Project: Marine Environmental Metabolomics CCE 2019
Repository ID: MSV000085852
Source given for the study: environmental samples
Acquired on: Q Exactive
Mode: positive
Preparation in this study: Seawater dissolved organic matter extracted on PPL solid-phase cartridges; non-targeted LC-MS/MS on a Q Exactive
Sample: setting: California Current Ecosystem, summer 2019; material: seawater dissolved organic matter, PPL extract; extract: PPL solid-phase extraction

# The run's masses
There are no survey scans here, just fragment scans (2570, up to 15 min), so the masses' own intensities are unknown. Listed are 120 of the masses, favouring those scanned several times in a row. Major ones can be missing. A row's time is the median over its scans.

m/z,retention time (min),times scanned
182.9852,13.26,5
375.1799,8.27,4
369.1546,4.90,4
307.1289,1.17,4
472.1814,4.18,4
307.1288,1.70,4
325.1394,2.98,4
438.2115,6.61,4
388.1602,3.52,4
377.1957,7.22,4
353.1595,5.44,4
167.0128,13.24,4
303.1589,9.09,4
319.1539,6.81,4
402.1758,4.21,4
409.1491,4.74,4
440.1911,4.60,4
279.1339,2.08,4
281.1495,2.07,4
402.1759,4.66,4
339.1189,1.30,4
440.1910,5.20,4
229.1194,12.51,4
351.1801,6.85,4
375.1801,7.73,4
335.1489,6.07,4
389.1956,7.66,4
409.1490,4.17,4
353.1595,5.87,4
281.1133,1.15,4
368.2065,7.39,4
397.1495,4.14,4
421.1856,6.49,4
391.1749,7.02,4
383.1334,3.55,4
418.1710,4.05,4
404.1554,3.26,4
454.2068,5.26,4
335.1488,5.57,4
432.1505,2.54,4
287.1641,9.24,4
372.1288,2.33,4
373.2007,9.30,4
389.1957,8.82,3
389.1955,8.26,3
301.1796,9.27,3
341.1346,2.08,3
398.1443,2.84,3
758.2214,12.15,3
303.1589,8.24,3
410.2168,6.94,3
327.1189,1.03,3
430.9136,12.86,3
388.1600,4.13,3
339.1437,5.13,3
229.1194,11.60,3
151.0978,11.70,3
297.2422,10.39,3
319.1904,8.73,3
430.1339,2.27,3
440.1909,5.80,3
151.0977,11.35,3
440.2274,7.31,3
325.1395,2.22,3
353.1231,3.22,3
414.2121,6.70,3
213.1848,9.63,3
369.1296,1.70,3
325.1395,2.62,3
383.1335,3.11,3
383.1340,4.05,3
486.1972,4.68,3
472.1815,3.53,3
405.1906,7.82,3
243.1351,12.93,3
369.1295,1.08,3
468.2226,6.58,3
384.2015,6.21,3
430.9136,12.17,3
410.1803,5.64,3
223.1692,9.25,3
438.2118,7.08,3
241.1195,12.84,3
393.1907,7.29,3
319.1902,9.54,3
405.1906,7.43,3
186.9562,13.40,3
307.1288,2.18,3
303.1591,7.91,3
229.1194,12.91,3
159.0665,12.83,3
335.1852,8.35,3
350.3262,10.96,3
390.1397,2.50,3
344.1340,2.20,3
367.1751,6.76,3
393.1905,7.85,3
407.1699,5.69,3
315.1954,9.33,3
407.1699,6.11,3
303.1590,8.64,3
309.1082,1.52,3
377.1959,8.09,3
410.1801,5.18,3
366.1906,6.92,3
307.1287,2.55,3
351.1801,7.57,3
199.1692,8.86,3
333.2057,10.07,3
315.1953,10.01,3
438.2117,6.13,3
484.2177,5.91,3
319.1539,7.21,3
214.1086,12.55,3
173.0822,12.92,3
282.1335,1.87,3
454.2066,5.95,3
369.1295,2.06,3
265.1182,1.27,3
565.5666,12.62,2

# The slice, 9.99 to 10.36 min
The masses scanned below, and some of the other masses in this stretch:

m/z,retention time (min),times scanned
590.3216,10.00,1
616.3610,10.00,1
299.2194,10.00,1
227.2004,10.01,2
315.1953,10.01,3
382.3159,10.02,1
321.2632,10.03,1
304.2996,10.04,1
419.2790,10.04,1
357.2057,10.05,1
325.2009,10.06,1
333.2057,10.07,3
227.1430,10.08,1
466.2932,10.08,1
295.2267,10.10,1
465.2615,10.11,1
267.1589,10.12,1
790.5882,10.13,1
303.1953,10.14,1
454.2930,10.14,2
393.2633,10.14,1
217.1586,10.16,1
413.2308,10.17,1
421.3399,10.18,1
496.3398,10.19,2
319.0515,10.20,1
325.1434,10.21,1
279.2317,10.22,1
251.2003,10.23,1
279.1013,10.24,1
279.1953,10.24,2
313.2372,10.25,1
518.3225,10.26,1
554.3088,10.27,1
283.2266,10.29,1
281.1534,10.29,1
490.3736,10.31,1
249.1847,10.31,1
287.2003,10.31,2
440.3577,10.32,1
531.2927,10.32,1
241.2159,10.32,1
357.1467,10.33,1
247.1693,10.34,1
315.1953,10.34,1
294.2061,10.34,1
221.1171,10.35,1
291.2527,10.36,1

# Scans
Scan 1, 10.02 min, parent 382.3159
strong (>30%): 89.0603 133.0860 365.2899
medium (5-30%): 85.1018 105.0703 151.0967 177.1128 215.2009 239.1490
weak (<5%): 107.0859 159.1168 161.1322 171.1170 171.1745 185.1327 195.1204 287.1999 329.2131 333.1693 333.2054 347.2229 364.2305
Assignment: C19H44NO6+; most likely C19H40O6 as [M+NH4]+. No structure assigned. Confidence 0.96. Class: Organooxygen compounds.
Peaks: 365.2899: C19H41O6+ (loss of NH3) | 239.1490: C10H23O6+ | 185.1327: C14H17+ | 177.1128: C8H17O4+ | 151.0967: C6H15O4+ | 107.0859: C8H11+ | 105.0703: C8H9+ | 89.0603: C4H9O2+ | 85.1018: C6H13+

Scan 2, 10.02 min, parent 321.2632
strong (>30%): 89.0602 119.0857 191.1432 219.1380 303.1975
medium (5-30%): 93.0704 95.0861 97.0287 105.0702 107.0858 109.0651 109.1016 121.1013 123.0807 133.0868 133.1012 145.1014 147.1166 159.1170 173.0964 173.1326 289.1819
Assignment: C17H37O5+; most likely C17H36O5 as [M+H]+. No structure assigned. Confidence 0.93. Class: Organooxygen compounds. A better scan would help confirm this.
Peaks: 173.1326: C13H17+ | 147.1166: C11H15+ | 123.0807: C8H11O+ | 121.1013: C9H13+ | 119.0857: C9H11+ | 109.1016: C8H13+ | 109.0651: C7H9O+ | 107.0858: C8H11+ | 105.0702: C8H9+ | 97.0287: C5H5O2+ | 95.0861: C7H11+ | 93.0704: C7H9+
Chance of each structure for C17H36O5 [M+H]+: 2-[2-[2-(2-nonoxyethoxy)ethoxy]ethoxy]ethanol, CCCCCCCCCOCCOCCOCCOCCO (0.24) | none of these (0.76)

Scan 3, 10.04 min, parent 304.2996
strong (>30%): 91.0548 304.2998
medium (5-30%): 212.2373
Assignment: Benzododecinium, CCCCCCCCCCCC[N+](C)(C)Cc1ccccc1 or a close isomer (C21H38N, [M]+). Confidence 0.97. Class: Benzene and substituted derivatives.
Peaks: 304.2998: C21H38N+ (precursor) | 212.2373: C14H30N+ (loss of C7H8) | 91.0548: C7H7+

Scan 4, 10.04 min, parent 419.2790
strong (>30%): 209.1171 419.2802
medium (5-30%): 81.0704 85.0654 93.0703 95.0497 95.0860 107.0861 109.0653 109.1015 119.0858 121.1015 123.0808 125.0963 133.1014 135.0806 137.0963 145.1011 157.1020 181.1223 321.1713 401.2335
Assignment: Ion formula C25H39O5+; adduct and structure open. Confidence 1.00.
Peaks: 419.2802: C25H39O5+ (precursor) | 321.1713: C18H25O5+ (loss of C7H14) | 209.1171: C12H17O3+ | 181.1223: C11H17O2+ | 137.0963: C9H13O+ | 135.0806: C9H11O+ | 125.0963: C8H13O+ | 123.0808: C8H11O+ | 121.1015: C9H13+ | 119.0858: C9H11+ | 109.1015: C8H13+ | 109.0653: C7H9O+ | 107.0861: C8H11+ | 95.0860: C7H11+ | 95.0497: C6H7O+ | 93.0703: C7H9+ | 85.0654: C5H9O+ | 81.0704: C6H9+

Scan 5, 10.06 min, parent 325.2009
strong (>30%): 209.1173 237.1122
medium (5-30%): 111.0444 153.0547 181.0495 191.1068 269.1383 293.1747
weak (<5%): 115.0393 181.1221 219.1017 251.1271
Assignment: Ion formula probably C18H29O5+. Confidence 0.84.
Peaks: 293.1747: C17H25O4+ (loss of CH4O) | 269.1383: C14H21O5+ (loss of C4H8) | 237.1122: C13H17O4+ (loss of C5H12O) | 209.1173: C12H17O3+ | 191.1068: C12H15O2+ | 181.0495: C9H9O4+ | 153.0547: C8H9O3+ | 111.0444: C6H7O2+

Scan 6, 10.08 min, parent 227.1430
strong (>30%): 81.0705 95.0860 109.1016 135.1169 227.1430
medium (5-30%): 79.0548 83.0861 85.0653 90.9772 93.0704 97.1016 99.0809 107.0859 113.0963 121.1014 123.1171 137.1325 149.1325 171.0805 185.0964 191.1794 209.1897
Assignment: Ion formula C16H19O+; adduct and structure open. Confidence 1.00.
Peaks: 227.1430: C16H19O+ (precursor) | 185.0964: C13H13O+ (loss of C3H6) | 171.0805: C12H11O+ (loss of C4H8) | 135.1169: C10H15+ (loss of C6H4O) | 123.1171: C9H15+ | 121.1014: C9H13+ | 113.0963: C7H13O+ | 109.1016: C8H13+ | 107.0859: C8H11+ | 99.0809: C6H11O+ | 97.1016: C7H13+ | 95.0860: C7H11+ | 93.0704: C7H9+ | 85.0653: C5H9O+ | 83.0861: C6H11+ | 81.0705: C6H9+ | 79.0548: C6H7+

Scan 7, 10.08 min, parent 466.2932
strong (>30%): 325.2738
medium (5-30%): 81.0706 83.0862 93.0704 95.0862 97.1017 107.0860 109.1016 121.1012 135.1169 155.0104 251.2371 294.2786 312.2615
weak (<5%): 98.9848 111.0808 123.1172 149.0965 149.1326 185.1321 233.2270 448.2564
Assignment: [M+H]+ of LPE 17:1, C22H44NO7P (rule-based lipid annotation).
Peaks: 325.2738: C20H37O3+ | 251.2371: C17H31O+ | 155.0104: C3H8O5P+ | 135.1169: C10H15+ | 121.1012: C9H13+ | 109.1016: C8H13+ | 107.0860: C8H11+ | 98.9848: H4O4P+ | 97.1017: C7H13+ | 95.0862: C7H11+ | 93.0704: C7H9+ | 83.0862: C6H11+ | 81.0706: C6H9+

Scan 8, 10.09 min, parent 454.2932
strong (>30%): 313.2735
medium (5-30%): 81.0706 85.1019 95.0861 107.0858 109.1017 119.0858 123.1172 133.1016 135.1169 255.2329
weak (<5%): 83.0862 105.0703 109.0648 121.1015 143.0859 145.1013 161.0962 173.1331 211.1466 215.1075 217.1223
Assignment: Level 3: LPE 16:0 | C21H44NO7P | [M+H]+.
Peaks: 313.2735: C19H37O3+ | 255.2329: C16H31O2+ | 215.1075: C14H15O2+ | 211.1466: C9H24O3P+ | 173.1331: C13H17+ | 135.1169: C10H15+ | 123.1172: C9H15+ | 121.1015: C9H13+ | 119.0858: C9H11+ | 109.1017: C8H13+ | 107.0858: C8H11+ | 105.0703: C8H9+ | 95.0861: C7H11+ | 85.1019: C6H13+ | 83.0862: C6H11+ | 81.0706: C6H9+

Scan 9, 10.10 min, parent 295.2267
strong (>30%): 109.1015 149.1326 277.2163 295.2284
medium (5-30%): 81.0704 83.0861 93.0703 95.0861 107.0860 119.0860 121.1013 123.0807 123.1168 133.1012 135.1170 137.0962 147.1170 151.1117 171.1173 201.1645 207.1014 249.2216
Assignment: Ion formula C18H31O3+; adduct and structure open. Confidence 1.00.
Peaks: 295.2284: C18H31O3+ (precursor) | 277.2163: C18H29O2+ (loss of H2O) | 249.2216: C17H29O+ (loss of CH2O2) | 201.1645: C15H21+ | 151.1117: C10H15O+ | 149.1326: C11H17+ | 147.1170: C11H15+ | 137.0962: C9H13O+ | 135.1170: C10H15+ | 123.1168: C9H15+ | 123.0807: C8H11O+ | 121.1013: C9H13+ | 119.0860: C9H11+ | 109.1015: C8H13+ | 107.0860: C8H11+ | 95.0861: C7H11+ | 93.0703: C7H9+ | 83.0861: C6H11+ | 81.0704: C6H9+

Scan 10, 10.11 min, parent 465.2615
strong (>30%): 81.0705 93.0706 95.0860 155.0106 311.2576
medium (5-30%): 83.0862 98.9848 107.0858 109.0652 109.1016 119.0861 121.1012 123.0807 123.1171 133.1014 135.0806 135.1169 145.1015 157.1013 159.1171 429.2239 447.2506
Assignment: Ion formula probably C22H42O8P+. A better scan would help confirm this. Confidence 0.78.
Peaks: 447.2506: C22H40O7P+ (loss of H2O) | 155.0106: C3H8O5P+ | 135.1169: C10H15+ | 135.0806: C9H11O+ | 123.1171: C9H15+ | 123.0807: C8H11O+ | 121.1012: C9H13+ | 119.0861: C9H11+ | 109.1016: C8H13+ | 109.0652: C7H9O+ | 107.0858: C8H11+ | 98.9848: H4O4P+ | 95.0860: C7H11+ | 93.0706: C7H9+ | 83.0862: C6H11+ | 81.0705: C6H9+

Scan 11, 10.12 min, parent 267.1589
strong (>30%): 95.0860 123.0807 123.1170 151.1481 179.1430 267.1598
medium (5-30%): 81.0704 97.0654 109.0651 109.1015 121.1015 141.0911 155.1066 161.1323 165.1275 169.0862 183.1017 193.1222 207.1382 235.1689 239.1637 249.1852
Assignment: Ion formula C15H23O4+; adduct and structure open. Confidence 1.00.
Peaks: 267.1598: C15H23O4+ (precursor) | 207.1382: C13H19O2+ (loss of C2H4O2) | 193.1222: C12H17O2+ (loss of C3H6O2) | 183.1017: C10H15O3+ (loss of C5H8O) | 179.1430: C12H19O+ (loss of C3H4O3) | 169.0862: C9H13O3+ (loss of C6H10O) | 165.1275: C11H17O+ | 161.1323: C12H17+ | 155.1066: C9H15O2+ | 151.1481: C11H19+ | 141.0911: C8H13O2+ | 123.1170: C9H15+ | 123.0807: C8H11O+ | 121.1015: C9H13+ | 109.1015: C8H13+ | 109.0651: C7H9O+ | 97.0654: C6H9O+ | 95.0860: C7H11+ | 81.0704: C6H9+

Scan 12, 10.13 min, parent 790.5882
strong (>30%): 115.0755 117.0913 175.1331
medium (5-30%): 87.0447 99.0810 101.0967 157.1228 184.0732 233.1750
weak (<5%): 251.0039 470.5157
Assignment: [M+NH4]+ of C39H80O14, probably CC(O)COC(C)COC(C)COC(C)COC(C)COC(C)COC(C)COC(C)COC(C)COC(C)COC(C)COC(C)COC(C)CO. Confidence 0.75. Class: Organooxygen compounds.
Peaks: 251.0039: C7H7O10+ | 233.1750: C12H25O4+ | 175.1331: C9H19O3+ | 157.1228: C9H17O2+ | 117.0913: C6H13O2+ | 115.0755: C6H11O2+ | 101.0967: C6H13O+ | 99.0810: C6H11O+ | 87.0447: C4H7O2+
Chance of each structure for C39H80O14 [M+NH4]+: CC(O)COC(C)COC(C)COC(C)COC(C)COC(C)COC(C)COC(C)COC(C)COC(C)COC(C)COC(C)COC(C)CO (0.75) | none of these (0.25)

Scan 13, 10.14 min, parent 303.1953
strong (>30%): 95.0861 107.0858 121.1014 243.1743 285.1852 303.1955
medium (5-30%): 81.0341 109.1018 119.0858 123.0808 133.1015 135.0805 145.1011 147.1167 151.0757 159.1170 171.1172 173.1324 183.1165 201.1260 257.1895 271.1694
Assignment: Ion formula C19H27O3+; adduct and structure open. Confidence 0.99.
Peaks: 303.1955: C19H27O3+ (precursor) | 285.1852: C19H25O2+ (loss of H2O) | 271.1694: C18H23O2+ (loss of CH4O) | 243.1743: C17H23O+ (loss of C2H4O2) | 183.1165: C14H15+ | 173.1324: C13H17+ | 151.0757: C9H11O2+ | 147.1167: C11H15+ | 135.0805: C9H11O+ | 123.0808: C8H11O+ | 121.1014: C9H13+ | 119.0858: C9H11+ | 109.1018: C8H13+ | 107.0858: C8H11+ | 95.0861: C7H11+ | 81.0341: C5H5O+

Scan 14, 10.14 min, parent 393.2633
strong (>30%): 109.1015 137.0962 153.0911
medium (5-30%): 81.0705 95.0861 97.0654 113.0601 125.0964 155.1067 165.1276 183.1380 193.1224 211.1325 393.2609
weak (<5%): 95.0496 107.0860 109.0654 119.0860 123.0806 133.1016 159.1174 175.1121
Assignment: Ion formula C23H37O5+; adduct and structure open. Confidence 0.99.
Peaks: 393.2609: C23H37O5+ (precursor) | 211.1325: C12H19O3+ | 193.1224: C12H17O2+ | 183.1380: C11H19O2+ | 165.1276: C11H17O+ | 155.1067: C9H15O2+ | 153.0911: C9H13O2+ | 137.0962: C9H13O+ | 125.0964: C8H13O+ | 123.0806: C8H11O+ | 119.0860: C9H11+ | 113.0601: C6H9O2+ | 109.1015: C8H13+ | 109.0654: C7H9O+ | 107.0860: C8H11+ | 97.0654: C6H9O+ | 95.0861: C7H11+ | 95.0496: C6H7O+ | 81.0705: C6H9+

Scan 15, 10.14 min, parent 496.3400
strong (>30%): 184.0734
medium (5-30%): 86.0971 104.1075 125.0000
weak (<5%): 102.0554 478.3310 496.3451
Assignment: [M+H]+ of LPC 16:0, C24H50NO7P (rule-based lipid annotation). The spectrum gives chain length, not branching or attachment site.
Peaks: 496.3451: C24H51NO7P+ (precursor) | 184.0734: C5H15NO4P+ | 125.0000: C2H6O4P+ | 104.1075: C5H14NO+ | 86.0971: C5H12N+

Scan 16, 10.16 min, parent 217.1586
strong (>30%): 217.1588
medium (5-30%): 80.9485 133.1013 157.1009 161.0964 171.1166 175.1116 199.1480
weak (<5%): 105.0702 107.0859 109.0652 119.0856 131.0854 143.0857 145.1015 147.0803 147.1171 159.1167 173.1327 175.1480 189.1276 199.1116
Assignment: Ion formula C15H21O+; adduct and structure open. Confidence 1.00.
Peaks: 217.1588: C15H21O+ (precursor) | 199.1480: C15H19+ (loss of H2O) | 189.1276: C13H17O+ (loss of C2H4) | 175.1480: C13H19+ (loss of C2H2O) | 175.1116: C12H15O+ (loss of C3H6) | 173.1327: C13H17+ (loss of C2H4O) | 161.0964: C11H13O+ (loss of C4H8) | 147.1171: C11H15+ (loss of C4H6O) | 147.0803: C10H11O+ (loss of C5H10) | 143.0857: C11H11+ (loss of C4H10O) | 131.0854: C10H11+ (loss of C5H10O) | 119.0856: C9H11+ (loss of C6H10O) | 109.0652: C7H9O+ | 107.0859: C8H11+ | 105.0702: C8H9+

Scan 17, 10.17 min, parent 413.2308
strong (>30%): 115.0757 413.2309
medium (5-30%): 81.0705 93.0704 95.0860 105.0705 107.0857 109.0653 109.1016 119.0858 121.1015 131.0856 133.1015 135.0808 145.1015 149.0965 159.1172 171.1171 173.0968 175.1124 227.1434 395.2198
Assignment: Candidate ion formulas, none certain: C25H33O5+, score 0.75; C18H38O8P+, score 0.19. Under C25H33O5+: peaks explained: 227.1434 C16H19O+, 175.1124 C12H15O+, 149.0965 C10H13O+, 135.0808 C9H11O+, 131.0856 C10H11+, 121.1015 C9H13+, 119.0858 C9H11+, 115.0757 C6H11O2+, 109.1016 C8H13+, 109.0653 C7H9O+, 107.0857 C8H11+, 105.0705 C8H9+, 95.0860 C7H11+, 93.0704 C7H9+, 81.0705 C6H9+. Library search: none. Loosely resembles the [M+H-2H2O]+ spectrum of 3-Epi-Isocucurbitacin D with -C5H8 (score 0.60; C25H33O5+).

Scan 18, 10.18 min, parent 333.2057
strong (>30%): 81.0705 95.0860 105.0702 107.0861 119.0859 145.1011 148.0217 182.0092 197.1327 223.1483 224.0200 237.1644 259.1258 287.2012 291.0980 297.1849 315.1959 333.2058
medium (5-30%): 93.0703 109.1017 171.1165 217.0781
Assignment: C20H29O4+; most likely C20H28O4 as [M+H]+. No structure assigned. Confidence 0.84.
Peaks: 333.2058: C20H29O4+ (precursor) | 315.1959: C20H27O3+ (loss of H2O) | 297.1849: C20H25O2+ (loss of 2 H2O) | 287.2012: C19H27O2+ (loss of CH2O2) | 237.1644: C18H21+ | 223.1483: C17H19+ | 197.1327: C15H17+ | 119.0859: C9H11+ | 109.1017: C8H13+ | 107.0861: C8H11+ | 105.0702: C8H9+ | 95.0860: C7H11+ | 93.0703: C7H9+ | 81.0705: C6H9+
Chance of each structure for C20H28O4 [M+H]+: CC(C)(O)c1ccc2c(c1)C(O)CC1C(C)(C(=O)O)CCCC21C (0.15) | Spiraminol, C=C1C2CCC3(C4CC5C6(C)CCCC5(C(OC6O)O4)C3C2)C1O (0.04) | none of these (0.81)

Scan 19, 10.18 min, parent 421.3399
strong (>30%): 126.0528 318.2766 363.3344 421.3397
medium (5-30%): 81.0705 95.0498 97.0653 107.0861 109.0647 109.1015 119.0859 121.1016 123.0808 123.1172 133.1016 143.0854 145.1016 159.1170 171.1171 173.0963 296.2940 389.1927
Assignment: Ion formula probably C23H46N2NaO3+. Confidence 0.55. Class: Carboxylic acids and derivatives.
Peaks: 421.3397: C23H46N2NaO3+ (precursor) | 363.3344: C21H44N2NaO+ (loss of C2H2O2) | 318.2766: C19H37NNaO+ | 143.0854: C11H11+ | 126.0528: C4H9NNaO2+ | 123.1172: C9H15+ | 123.0808: C8H11O+ | 121.1016: C9H13+ | 119.0859: C9H11+ | 109.1015: C8H13+ | 109.0647: C7H9O+ | 107.0861: C8H11+ | 97.0653: C6H9O+ | 95.0498: C6H7O+ | 81.0705: C6H9+
Chance of each structure for C23H46N2O3 [M+Na]+: pendecamaine, CCCCCCCCCCCCCCCC(=O)NCCC[N+](C)(C)CC(=O)[O-] (0.49) | none of these (0.51)

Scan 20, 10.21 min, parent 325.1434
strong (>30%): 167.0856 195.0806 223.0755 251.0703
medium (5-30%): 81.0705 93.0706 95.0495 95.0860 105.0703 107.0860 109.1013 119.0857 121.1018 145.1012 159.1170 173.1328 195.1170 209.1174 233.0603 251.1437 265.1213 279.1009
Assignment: C20H21O4+; most likely C20H20O4 as [M+H]+. No structure assigned. Confidence 0.87.
Peaks: 251.1437: C18H19O+ (loss of C2H2O3) | 251.0703: C16H11O3+ (loss of C4H10O) | 223.0755: C15H11O2+ | 209.1174: C12H17O3+ | 195.1170: C15H15+ | 195.0806: C14H11O+ | 173.1328: C13H17+ | 167.0856: C13H11+ | 121.1018: C9H13+ | 119.0857: C9H11+ | 109.1013: C8H13+ | 107.0860: C8H11+ | 105.0703: C8H9+ | 95.0860: C7H11+ | 95.0495: C6H7O+ | 93.0706: C7H9+ | 81.0705: C6H9+

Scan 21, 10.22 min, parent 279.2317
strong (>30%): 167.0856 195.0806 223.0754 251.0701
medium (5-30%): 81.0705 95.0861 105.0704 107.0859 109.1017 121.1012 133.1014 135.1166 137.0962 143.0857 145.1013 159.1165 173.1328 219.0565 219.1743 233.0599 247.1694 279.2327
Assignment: Ion formula C18H31O2+; adduct and structure open. A better scan would help confirm this. Much of the strong signal is not assigned to this ion.

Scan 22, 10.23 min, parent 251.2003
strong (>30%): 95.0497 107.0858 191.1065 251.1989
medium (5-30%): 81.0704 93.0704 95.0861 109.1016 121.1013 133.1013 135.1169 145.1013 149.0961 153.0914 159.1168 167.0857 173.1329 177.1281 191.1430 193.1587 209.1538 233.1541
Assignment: Ion formula C16H27O2+; adduct and structure open. Confidence 1.00.
Peaks: 251.1989: C16H27O2+ (precursor) | 209.1538: C13H21O2+ (loss of C3H6) | 193.1587: C13H21O+ (loss of C3H6O) | 191.1430: C13H19O+ (loss of C3H8O) | 177.1281: C12H17O+ (loss of C4H10O) | 173.1329: C13H17+ | 153.0914: C9H13O2+ (loss of C7H14) | 149.0961: C10H13O+ | 135.1169: C10H15+ | 121.1013: C9H13+ | 109.1016: C8H13+ | 107.0858: C8H11+ | 95.0861: C7H11+ | 95.0497: C6H7O+ | 93.0704: C7H9+ | 81.0704: C6H9+
Chance of each structure for C16H26O2 [M+H]+: Sclareolide, CC1(C)CCCC2(C)C1CCC1(C)OC(=O)CC12 (0.13) | CC=CC=CC(=O)OC1CC(C)CCC1C(C)C (0.06) | 3,7-dimethyloct-6-enyl (2E,4E)-hexa-2,4-dienoate, CC=CC=CC(=O)OCCC(C)CCC=C(C)C (0.04) | hexadeca-3,5-diene-2,15-dione, CC(=O)C=CC=CCCCCCCCCC(C)=O (0.03) | none of these (0.74)

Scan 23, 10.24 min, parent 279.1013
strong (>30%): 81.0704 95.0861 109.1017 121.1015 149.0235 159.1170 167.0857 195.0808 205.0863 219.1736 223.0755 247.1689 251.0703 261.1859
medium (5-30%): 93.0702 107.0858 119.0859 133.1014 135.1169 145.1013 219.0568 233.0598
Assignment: Neutral losses: C2H4 to 251.0703, C2H6O to 233.0598. Candidate ion formulas, none certain: C18H15O3+, score 0.81. Under C18H15O3+: fragments: 251.0703 C16H11O3+, 233.0598 C16H9O2+, 223.0755 C15H11O2+, 195.0808 C14H11O+, 167.0857 C13H11+, 149.0235 C8H5O3+, 93.0702 C7H9+, 81.0704 C6H9+. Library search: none.

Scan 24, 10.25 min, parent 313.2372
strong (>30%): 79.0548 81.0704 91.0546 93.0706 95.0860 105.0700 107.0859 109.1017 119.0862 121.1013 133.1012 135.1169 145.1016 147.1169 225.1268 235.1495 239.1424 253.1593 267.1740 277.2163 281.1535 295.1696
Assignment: Ion formula C18H33O4+; adduct and structure open. Confidence 1.00.
Peaks: 277.2163: C18H29O2+ (loss of 2 H2O) | 147.1169: C11H15+ | 135.1169: C10H15+ | 121.1013: C9H13+ | 119.0862: C9H11+ | 109.1017: C8H13+ | 107.0859: C8H11+ | 105.0700: C8H9+ | 95.0860: C7H11+ | 93.0706: C7H9+ | 91.0546: C7H7+ | 81.0704: C6H9+ | 79.0548: C6H7+

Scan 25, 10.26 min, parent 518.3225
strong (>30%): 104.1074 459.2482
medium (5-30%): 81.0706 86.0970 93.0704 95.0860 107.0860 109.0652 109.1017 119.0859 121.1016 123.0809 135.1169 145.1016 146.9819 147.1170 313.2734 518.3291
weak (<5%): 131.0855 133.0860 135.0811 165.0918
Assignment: Appears at about the same time as scan 15, and the two masses fit one molecule, C24H50NO7P, as [M+H]+ there and [M+Na]+ here. That would make the ion C24H50NNaO7P+.
Peaks: 518.3291: C24H50NNaO7P+ (precursor) | 459.2482: C21H41NaO7P+ (loss of C3H9N) | 313.2734: C19H37O3+ | 165.0918: C10H13O2+ | 147.1170: C11H15+ | 146.9819: C2H5NaO4P+ | 135.1169: C10H15+ | 135.0811: C9H11O+ | 131.0855: C10H11+ | 123.0809: C8H11O+ | 121.1016: C9H13+ | 119.0859: C9H11+ | 109.1017: C8H13+ | 109.0652: C7H9O+ | 107.0860: C8H11+ | 104.1074: C5H14NO+ | 95.0860: C7H11+ | 93.0704: C7H9+ | 86.0970: C5H12N+ | 81.0706: C6H9+

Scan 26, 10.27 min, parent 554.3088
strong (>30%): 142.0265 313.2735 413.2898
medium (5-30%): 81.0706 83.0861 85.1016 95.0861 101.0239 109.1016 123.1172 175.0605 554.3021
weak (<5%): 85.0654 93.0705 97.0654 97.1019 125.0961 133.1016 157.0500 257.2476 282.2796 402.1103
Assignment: Likely the lipid PE 20:1;O2 (C25H48NO10P, [M+H]+). Confidence 0.80.
Peaks: 413.2898: C23H41O6+ | 313.2735: C19H37O3+ | 175.0605: C7H11O5+ | 142.0265: C2H9NO4P+ | 123.1172: C9H15+ | 109.1016: C8H13+ | 101.0239: C4H5O3+ | 97.1019: C7H13+ | 95.0861: C7H11+ | 85.1016: C6H13+ | 83.0861: C6H11+ | 81.0706: C6H9+

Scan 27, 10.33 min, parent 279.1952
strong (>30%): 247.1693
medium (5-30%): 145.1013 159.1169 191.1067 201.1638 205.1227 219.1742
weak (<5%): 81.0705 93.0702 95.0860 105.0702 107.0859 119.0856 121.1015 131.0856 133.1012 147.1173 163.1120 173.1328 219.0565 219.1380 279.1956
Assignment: Ion formula C17H27O3+; adduct and structure open. Confidence 1.00.
Peaks: 279.1956: C17H27O3+ (precursor) | 247.1693: C16H23O2+ (loss of CH4O) | 219.1742: C15H23O+ (loss of C2H4O2) | 205.1227: C13H17O2+ (loss of C4H10O) | 201.1638: C15H21+ (loss of C2H6O3) | 191.1067: C12H15O2+ (loss of C5H12O) | 131.0856: C10H11+

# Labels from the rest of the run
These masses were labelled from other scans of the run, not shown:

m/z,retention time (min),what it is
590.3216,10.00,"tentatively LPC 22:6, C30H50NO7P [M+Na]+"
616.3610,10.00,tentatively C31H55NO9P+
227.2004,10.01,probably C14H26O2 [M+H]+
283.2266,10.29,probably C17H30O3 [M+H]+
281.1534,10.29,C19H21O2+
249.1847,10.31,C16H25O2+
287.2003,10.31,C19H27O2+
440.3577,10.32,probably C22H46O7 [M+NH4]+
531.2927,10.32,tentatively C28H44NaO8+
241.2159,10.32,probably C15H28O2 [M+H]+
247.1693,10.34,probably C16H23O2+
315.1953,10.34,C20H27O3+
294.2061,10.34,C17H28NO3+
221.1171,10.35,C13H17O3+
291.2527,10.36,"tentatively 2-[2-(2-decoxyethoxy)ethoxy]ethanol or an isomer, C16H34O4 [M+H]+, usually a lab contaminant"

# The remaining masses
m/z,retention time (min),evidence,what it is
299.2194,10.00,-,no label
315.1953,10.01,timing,probably [M+H-H2O]+ of the molecule that gives 333.2057 (C20H28O4)
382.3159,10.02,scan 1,probably C19H40O6 [M+NH4]+
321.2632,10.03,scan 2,probably C17H36O5 [M+H]+
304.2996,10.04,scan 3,"Benzododecinium or an isomer, C21H38N [M]+, usually a lab contaminant"
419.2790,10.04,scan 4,C25H39O5+
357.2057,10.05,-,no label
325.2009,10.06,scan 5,tentatively C18H29O5+
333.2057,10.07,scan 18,probably C20H28O4 [M+H]+
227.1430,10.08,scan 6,C16H19O+
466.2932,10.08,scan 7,"LPE 17:1, C22H44NO7P [M+H]+"
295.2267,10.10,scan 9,C18H31O3+
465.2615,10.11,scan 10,tentatively C22H42O8P+
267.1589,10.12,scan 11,C15H23O4+
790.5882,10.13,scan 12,"likely CC(O)COC(C)COC(C)COC(C)COC(C)COC(C)COC(C)COC(C)COC(C)COC(C)COC(C)COC(C)COC(C)CO, C39H80O14 [M+NH4]+, usually a lab contaminant"
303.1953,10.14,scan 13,C19H27O3+
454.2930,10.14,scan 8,"LPE 16:0, C21H44NO7P [M+H]+"
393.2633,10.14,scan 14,C23H37O5+
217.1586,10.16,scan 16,C15H21O+
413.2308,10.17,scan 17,no label
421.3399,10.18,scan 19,tentatively C23H46N2NaO3+
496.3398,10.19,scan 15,"LPC 16:0, C24H50NO7P [M+H]+"
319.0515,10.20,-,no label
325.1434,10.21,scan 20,probably C20H20O4 [M+H]+
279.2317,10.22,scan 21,probably C18H31O2+ (the spectrum may be mixed)
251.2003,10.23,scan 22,C16H27O2+
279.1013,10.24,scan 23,no label
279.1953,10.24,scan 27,C17H27O3+
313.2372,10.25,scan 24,C18H33O4+
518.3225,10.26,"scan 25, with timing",probably [M+Na]+ of the molecule that gives 496.3398 (LPC 16:0)
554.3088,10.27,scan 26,"likely PE 20:1;O2, C25H48NO10P [M+H]+"
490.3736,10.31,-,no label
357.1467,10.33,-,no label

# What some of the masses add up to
- At 10.07 min, 2 masses probably come from one molecule, C20H28O4: 333.2057 [M+H]+ and 315.1953 [M+H-H2O]+.
- At 10.19 min, 2 masses probably come from one molecule, LPC 16:0 (C24H50NO7P): 496.3398 [M+H]+ and 518.3225 [M+Na]+.